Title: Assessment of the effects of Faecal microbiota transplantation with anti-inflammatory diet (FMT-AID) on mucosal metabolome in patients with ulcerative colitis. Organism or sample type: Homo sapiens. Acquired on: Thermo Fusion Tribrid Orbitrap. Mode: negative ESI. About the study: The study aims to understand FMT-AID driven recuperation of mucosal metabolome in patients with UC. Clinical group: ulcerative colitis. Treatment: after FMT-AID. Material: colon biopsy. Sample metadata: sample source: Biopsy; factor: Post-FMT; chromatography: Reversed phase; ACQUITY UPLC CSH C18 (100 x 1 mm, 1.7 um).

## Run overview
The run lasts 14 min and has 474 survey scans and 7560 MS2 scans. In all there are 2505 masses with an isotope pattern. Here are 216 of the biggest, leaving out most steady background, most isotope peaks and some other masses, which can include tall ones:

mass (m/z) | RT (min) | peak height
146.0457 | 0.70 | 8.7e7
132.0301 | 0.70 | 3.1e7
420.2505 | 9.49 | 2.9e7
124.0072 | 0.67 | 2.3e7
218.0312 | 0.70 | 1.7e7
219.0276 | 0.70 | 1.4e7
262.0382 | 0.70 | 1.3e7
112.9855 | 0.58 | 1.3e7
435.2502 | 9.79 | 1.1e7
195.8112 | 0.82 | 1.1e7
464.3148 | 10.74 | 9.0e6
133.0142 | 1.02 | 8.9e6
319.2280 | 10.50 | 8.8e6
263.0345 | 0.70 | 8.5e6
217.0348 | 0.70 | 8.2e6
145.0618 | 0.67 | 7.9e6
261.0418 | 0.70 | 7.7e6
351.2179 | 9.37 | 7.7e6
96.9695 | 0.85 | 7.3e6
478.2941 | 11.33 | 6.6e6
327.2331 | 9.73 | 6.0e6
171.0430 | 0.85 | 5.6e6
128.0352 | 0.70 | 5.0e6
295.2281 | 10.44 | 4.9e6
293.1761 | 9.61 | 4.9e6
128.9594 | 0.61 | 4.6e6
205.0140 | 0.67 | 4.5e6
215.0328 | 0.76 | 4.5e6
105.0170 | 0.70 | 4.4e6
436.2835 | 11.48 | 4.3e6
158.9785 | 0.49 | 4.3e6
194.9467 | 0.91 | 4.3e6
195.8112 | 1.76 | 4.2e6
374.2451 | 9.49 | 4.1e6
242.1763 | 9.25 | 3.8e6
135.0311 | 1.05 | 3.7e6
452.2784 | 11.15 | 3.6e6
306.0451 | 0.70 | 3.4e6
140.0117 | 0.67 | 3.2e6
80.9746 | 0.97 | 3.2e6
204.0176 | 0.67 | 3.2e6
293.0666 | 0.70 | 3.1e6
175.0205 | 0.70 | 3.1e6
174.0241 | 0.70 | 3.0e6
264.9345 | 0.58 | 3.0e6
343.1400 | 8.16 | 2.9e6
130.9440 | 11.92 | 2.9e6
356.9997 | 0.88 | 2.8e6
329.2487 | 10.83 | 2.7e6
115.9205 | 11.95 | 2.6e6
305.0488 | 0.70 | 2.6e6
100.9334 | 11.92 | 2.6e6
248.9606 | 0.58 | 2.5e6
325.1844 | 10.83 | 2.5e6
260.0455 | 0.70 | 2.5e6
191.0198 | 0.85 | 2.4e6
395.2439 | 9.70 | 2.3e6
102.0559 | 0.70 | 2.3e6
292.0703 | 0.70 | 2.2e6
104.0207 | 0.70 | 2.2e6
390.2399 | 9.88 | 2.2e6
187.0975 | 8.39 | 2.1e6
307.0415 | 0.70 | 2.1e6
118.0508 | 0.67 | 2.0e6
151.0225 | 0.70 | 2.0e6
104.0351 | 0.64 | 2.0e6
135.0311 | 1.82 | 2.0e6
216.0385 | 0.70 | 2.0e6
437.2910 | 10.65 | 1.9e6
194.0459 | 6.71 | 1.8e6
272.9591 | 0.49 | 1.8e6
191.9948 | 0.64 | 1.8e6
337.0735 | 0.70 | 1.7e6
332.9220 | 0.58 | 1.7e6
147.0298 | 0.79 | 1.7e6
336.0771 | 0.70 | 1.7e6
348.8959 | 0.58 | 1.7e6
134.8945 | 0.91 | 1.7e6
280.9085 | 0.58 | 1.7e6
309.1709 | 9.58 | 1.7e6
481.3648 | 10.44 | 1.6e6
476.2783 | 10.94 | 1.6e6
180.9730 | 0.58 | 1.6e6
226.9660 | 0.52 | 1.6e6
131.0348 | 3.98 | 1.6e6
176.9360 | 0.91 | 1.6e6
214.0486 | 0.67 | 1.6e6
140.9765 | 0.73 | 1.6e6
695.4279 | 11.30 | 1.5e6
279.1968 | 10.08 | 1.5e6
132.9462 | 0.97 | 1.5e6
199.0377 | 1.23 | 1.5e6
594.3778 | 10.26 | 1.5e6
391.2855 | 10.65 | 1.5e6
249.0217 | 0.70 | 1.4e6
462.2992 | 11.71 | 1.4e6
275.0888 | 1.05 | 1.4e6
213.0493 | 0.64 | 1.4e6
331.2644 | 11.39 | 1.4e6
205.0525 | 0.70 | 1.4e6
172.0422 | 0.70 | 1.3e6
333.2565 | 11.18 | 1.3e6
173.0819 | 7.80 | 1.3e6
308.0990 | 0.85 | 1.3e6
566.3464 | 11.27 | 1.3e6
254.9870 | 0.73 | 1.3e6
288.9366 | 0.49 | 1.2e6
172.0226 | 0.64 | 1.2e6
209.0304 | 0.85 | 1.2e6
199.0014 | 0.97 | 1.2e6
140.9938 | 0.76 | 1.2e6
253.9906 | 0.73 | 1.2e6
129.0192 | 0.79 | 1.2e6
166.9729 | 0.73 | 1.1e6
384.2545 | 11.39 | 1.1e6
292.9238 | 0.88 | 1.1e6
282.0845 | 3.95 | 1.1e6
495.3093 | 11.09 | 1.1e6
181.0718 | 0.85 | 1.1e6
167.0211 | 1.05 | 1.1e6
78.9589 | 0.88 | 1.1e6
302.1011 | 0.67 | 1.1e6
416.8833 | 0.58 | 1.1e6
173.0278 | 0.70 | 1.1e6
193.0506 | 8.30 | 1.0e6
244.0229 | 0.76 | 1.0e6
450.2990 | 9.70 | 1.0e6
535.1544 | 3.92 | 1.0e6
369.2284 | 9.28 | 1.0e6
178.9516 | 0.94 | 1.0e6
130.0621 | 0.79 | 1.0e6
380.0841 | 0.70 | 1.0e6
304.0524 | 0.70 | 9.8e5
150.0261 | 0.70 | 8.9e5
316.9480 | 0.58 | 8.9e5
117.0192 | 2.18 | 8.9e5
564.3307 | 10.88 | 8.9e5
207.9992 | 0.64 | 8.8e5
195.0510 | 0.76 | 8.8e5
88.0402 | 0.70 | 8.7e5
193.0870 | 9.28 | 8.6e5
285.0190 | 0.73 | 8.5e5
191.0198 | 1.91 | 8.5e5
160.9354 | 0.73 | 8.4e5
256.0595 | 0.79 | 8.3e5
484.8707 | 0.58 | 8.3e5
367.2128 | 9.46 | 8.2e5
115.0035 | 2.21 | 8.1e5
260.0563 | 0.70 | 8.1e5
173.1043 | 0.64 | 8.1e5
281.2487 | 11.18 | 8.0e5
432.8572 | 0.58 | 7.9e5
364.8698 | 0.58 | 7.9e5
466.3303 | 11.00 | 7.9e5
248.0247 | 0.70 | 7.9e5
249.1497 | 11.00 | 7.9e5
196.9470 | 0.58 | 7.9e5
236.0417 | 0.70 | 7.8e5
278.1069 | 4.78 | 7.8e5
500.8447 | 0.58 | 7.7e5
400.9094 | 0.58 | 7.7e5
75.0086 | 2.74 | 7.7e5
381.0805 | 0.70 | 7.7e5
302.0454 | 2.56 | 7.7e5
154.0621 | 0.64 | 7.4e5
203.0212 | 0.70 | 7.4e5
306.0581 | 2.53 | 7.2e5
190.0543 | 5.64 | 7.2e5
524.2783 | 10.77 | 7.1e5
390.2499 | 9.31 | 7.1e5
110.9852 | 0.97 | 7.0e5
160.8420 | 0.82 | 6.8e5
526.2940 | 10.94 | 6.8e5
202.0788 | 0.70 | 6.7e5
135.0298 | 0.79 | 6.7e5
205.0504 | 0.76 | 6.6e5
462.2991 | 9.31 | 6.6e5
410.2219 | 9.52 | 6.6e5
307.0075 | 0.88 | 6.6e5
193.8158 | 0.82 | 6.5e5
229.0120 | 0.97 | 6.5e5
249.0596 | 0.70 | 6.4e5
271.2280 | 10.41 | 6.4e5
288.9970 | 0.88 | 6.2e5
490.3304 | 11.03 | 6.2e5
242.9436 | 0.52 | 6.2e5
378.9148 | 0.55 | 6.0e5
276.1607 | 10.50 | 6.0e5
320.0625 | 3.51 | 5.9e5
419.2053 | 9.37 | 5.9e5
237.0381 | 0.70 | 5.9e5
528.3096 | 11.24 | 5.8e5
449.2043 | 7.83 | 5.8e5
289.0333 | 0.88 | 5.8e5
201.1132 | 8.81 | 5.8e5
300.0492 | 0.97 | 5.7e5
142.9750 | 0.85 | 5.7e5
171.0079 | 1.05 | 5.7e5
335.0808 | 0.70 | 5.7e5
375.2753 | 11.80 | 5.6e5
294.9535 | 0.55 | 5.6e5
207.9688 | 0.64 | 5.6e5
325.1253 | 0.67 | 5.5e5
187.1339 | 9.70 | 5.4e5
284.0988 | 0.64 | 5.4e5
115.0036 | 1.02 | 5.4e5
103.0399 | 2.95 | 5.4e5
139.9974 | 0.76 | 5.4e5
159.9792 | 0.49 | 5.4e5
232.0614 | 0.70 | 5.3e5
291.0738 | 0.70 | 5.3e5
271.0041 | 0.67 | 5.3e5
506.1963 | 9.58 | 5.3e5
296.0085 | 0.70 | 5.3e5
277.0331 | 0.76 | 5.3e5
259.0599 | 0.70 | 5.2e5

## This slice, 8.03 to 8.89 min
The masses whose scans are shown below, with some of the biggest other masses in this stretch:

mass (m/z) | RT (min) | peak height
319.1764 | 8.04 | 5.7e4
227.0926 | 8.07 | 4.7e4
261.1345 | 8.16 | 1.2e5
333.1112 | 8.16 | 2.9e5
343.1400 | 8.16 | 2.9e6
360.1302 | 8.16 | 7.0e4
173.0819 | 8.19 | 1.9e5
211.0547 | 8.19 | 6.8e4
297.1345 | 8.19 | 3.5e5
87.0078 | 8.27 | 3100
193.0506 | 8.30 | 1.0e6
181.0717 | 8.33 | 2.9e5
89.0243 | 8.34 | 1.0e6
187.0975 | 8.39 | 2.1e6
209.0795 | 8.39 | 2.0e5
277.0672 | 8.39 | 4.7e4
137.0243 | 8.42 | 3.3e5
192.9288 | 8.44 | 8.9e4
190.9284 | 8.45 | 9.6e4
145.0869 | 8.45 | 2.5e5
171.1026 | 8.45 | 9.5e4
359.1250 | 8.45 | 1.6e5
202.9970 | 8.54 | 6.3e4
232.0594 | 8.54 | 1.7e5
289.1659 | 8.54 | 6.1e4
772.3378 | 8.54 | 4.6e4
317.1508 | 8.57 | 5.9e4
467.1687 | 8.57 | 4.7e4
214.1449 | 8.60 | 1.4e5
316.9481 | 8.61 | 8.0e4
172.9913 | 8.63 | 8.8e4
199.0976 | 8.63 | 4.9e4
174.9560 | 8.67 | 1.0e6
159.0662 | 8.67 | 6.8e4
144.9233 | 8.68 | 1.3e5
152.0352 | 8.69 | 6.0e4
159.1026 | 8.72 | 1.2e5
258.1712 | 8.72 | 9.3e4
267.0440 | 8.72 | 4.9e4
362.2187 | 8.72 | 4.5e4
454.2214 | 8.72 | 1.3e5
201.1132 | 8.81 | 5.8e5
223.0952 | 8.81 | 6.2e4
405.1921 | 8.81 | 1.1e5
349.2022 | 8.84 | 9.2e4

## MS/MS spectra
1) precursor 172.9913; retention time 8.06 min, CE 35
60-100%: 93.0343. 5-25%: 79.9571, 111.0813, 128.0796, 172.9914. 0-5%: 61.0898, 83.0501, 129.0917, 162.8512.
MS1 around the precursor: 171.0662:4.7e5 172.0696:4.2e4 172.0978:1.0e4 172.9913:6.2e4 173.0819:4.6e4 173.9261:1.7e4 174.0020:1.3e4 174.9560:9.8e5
Tentatively Phenylsulfate, O=S(=O)(O)Oc1ccccc1 (C6H6O4S, [M-H]-). Estimated probability 0.58. Class: Organic sulfuric acids and derivatives. The spectrum may be mixed.
Possible structures for C6H6O4S [M-H]- (probability): 0.58 Phenylsulfate, O=S(=O)(O)Oc1ccccc1 | 0.42 other
Annotated peaks: m/z 172.9914 C6H5O4S- precursor | m/z 93.0343 C6H5O- (loss of SO3)

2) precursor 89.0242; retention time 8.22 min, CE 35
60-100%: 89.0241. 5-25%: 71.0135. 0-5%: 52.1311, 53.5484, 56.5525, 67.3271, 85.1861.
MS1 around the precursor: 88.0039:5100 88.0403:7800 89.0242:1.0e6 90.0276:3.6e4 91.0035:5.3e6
The ion is C3H5O3-. A better scan would help confirm this.

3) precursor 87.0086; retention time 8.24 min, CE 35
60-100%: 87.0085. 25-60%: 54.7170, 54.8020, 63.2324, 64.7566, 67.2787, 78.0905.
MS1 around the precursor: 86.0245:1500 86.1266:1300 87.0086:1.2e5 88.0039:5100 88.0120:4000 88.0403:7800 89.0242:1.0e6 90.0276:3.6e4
Ion formula probably C3H3O3-. Possibly formed in the source. Some main peaks are unassigned, so the spectrum may be mixed.

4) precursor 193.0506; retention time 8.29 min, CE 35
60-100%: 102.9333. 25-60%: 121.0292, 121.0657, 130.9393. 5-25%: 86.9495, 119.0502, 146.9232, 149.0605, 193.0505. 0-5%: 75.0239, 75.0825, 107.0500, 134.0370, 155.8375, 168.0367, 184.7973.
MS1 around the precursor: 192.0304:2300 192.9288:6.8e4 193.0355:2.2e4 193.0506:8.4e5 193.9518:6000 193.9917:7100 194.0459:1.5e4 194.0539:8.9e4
Ion formula probably C10H9O4-. Some main peaks are unassigned, so the spectrum may be mixed.

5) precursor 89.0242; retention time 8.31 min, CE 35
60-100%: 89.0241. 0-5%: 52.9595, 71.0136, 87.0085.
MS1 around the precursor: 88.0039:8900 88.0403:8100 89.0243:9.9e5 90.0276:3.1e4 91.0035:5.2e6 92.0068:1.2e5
The ion is C3H5O3-.

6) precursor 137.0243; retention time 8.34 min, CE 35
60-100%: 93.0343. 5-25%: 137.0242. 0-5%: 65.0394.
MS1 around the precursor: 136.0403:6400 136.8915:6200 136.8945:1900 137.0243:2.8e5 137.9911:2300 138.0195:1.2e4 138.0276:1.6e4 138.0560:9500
Likely formula C7H6O3 ([M-H]-, ion C7H5O3-). Estimated probability 0.91.
Possible structures for C7H6O3 [M-H]- (probability): 0.39 Salicylic acid, O=C(O)c1ccccc1O | 0.13 4-Hydroxybenzoic acid, O=C(O)c1ccc(O)cc1 | 0.04 5-oxocyclohexa-1,3-diene-1-carboxylic acid, O=C1C=CC=C(C(=O)O)C1 | 0.44 other
Annotated peaks: m/z 137.0242 C7H5O3- precursor | m/z 93.0343 C6H5O- (loss of CO2) | m/z 65.0394 C5H5- (loss of C2O3)

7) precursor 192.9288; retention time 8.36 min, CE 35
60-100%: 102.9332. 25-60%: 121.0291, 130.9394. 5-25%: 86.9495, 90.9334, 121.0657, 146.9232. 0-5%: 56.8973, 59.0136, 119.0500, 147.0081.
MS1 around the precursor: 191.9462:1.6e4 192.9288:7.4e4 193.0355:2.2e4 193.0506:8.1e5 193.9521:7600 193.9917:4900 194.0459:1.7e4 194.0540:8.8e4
Reads as inorganic or metal-containing ion. A better scan would help confirm this. Estimated probability 0.78. The spectrum may be mixed.

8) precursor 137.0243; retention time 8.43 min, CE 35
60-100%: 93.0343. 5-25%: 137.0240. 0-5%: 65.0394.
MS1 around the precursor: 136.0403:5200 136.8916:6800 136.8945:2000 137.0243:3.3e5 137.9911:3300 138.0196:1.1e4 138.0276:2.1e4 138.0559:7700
Likely formula C7H6O3 ([M-H]-, ion C7H5O3-). Estimated probability 0.91.
Possible structures for C7H6O3 [M-H]- (probability): 0.39 Salicylic acid, O=C(O)c1ccccc1O | 0.13 4-Hydroxybenzoic acid, O=C(O)c1ccc(O)cc1 | 0.04 5-oxocyclohexa-1,3-diene-1-carboxylic acid, O=C1C=CC=C(C(=O)O)C1 | 0.44 other
Annotated peaks: m/z 137.0240 C7H5O3- precursor | m/z 93.0343 C6H5O- (loss of CO2)

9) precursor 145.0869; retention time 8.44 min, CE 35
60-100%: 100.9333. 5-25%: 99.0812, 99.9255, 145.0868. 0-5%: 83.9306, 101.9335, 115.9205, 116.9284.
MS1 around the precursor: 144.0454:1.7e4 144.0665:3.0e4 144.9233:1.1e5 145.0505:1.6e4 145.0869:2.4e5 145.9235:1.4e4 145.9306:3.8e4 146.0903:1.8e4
Neutral losses: CH2O2 to 99.0812. Formula: undetermined. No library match.

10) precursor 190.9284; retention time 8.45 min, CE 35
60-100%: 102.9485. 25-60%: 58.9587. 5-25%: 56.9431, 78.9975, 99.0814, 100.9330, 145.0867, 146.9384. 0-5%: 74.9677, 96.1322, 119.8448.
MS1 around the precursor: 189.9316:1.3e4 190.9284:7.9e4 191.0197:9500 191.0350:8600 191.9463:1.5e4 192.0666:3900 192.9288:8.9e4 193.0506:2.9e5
Reads as inorganic or metal-containing ion. Estimated probability 0.80.

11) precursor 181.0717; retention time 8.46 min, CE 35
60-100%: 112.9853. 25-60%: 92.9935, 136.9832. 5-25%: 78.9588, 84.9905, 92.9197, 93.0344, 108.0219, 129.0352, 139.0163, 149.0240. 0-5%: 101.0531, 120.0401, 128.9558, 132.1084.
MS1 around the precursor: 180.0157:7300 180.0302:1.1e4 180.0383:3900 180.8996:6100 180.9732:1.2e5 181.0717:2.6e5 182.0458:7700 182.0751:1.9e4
Ion formula probably C6H13O6-. Some main peaks are unassigned, so the spectrum may be mixed.

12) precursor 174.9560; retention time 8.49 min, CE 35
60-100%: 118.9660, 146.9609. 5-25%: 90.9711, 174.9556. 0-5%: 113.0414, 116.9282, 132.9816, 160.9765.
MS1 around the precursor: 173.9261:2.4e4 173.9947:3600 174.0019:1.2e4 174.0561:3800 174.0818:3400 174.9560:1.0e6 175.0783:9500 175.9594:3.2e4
Reads as calcium adduct ion (CaC3H3O6-). Estimated probability 0.89.

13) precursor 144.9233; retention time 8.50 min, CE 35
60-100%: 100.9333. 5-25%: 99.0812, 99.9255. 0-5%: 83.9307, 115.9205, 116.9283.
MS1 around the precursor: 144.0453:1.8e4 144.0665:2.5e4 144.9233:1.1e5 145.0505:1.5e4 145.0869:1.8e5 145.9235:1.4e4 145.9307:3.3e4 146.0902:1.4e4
Reads as inorganic or metal-containing ion. Estimated probability 0.80. The spectrum may be mixed.

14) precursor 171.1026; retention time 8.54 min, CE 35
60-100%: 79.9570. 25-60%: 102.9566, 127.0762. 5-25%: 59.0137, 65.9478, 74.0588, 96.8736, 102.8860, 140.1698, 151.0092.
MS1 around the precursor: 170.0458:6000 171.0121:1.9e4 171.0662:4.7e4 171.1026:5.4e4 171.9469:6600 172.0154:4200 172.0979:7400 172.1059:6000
Ion formula probably C9H15O3-. Some main peaks are unassigned, so the spectrum may be mixed. The spectrum may be mixed.

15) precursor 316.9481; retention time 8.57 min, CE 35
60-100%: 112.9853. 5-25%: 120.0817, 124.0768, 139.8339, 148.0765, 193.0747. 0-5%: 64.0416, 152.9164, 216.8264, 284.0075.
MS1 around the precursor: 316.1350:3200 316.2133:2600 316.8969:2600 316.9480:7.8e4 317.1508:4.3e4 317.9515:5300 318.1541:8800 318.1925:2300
Reads as inorganic or metal-containing ion. A better scan would help confirm this. Estimated probability 0.78.

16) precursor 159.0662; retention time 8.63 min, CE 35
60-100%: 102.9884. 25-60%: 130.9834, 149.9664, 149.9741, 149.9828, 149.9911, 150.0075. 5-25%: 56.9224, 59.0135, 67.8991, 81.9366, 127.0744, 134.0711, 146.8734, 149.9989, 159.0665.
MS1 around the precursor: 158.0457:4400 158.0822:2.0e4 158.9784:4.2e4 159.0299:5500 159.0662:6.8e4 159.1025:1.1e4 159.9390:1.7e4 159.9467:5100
Ion formula probably C7H11O4-. A better scan would help confirm this. Some main peaks are unassigned, so the spectrum may be mixed.

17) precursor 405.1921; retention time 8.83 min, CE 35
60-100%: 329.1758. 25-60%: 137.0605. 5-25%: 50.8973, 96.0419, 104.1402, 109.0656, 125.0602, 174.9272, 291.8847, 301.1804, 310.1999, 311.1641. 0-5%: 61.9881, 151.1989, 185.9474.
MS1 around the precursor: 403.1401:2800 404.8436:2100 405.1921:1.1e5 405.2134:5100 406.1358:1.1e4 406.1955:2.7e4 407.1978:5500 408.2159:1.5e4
C21H28O5, [M+HCOO]-: Cortisone or an isomer (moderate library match). CC12CCC(=O)C=C1CCC1C2C(=O)CC2(C)C1CCC2(O)C(=O)CO. (Lipids and lipid-like molecules / Steroids and steroid derivatives).
Annotated peaks: m/z 329.1758 C20H25O4- (loss of C2H4O3) | m/z 311.1641 C20H23O3- (loss of C2H6O4) | m/z 301.1804 C19H25O3- | m/z 137.0605 C8H9O2- | m/z 125.0602 C7H9O2- | m/z 109.0656 C7H9O-

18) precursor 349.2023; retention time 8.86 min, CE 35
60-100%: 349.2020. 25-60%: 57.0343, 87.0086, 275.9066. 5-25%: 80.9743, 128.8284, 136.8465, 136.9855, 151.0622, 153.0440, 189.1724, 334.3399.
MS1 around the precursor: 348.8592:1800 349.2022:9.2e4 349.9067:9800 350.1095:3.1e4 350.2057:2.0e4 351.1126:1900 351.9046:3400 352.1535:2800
Ion formula probably C20H29O5-.

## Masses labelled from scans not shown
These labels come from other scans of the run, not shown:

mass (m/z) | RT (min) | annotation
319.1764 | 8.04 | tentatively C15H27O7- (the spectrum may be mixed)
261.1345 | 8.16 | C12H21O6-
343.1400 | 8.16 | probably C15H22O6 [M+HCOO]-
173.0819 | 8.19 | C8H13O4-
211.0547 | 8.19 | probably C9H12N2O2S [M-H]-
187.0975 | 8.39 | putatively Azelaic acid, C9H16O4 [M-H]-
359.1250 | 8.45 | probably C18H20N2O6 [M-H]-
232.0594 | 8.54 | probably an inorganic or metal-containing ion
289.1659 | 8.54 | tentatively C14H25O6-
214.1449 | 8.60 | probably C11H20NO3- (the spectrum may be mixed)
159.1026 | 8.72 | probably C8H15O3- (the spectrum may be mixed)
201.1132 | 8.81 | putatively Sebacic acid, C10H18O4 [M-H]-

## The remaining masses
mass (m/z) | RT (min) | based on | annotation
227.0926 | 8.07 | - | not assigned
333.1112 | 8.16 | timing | probably [M+Cl]- of the molecule that gives 343.1400 (C15H22O6)
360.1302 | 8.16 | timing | probably [M+NO3]- of the molecule that gives 343.1400 (C15H22O6)
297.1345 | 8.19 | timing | probably [M-H]- of the molecule that gives 343.1400 (C15H22O6)
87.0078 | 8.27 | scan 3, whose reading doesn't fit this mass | not assigned
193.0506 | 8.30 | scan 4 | tentatively C10H9O4- (the spectrum may be mixed)
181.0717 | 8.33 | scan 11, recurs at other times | tentatively C6H13O6- (the spectrum may be mixed) (perhaps background, or a peak's tail)
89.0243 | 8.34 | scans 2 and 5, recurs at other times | probably C3H5O3- (perhaps background, or a peak's tail)
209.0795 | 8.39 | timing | probably [M+Na-2H]- of the molecule that gives 187.0975 (putatively Azelaic acid)
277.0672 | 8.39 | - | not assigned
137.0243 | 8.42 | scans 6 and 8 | probably C7H6O3 [M-H]-
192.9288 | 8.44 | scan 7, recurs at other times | probably an inorganic or metal-containing ion (perhaps background, or a peak's tail)
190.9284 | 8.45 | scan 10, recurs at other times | probably an inorganic or metal-containing ion (perhaps background, or a peak's tail)
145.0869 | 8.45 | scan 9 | not assigned
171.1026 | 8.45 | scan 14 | tentatively C9H15O3- (the spectrum may be mixed)
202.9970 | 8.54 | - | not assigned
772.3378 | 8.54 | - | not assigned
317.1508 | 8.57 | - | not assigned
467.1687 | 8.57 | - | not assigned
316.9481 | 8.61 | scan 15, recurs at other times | probably an inorganic or metal-containing ion (perhaps background, or a peak's tail)
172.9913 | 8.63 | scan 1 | tentatively Phenylsulfate, C6H6O4S [M-H]- (the spectrum may be mixed)
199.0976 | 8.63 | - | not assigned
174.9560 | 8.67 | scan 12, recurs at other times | probably a calcium adduct ion (perhaps background, or a peak's tail)
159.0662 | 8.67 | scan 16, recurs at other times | tentatively C7H11O4- (the spectrum may be mixed) (perhaps background, or a peak's tail)
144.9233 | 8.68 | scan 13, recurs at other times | probably an inorganic or metal-containing ion (perhaps background, or a peak's tail)
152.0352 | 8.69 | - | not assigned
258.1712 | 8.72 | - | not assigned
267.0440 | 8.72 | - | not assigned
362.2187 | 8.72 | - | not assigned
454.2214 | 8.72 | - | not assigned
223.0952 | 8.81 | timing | probably [M+Na-2H]- of the molecule that gives 201.1132 (putatively Sebacic acid)
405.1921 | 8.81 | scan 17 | tentatively Cortisone or an isomer, C21H28O5 [M+HCOO]-
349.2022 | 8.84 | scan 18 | tentatively C20H29O5-

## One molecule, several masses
- At 8.16 min, 4 masses probably come from one molecule, C15H22O6: 343.1400 [M+HCOO]-, 297.1345 [M-H]-, 333.1112 [M+Cl]- and 360.1302 [M+NO3]-.
- At 8.39 min, 2 masses probably come from one molecule, putatively Azelaic acid (C9H16O4): 187.0975 [M-H]- and 209.0795 [M+Na-2H]-.
- At 8.81 min, 2 masses probably come from one molecule, putatively Sebacic acid (C10H18O4): 201.1132 [M-H]- and 223.0952 [M+Na-2H]-.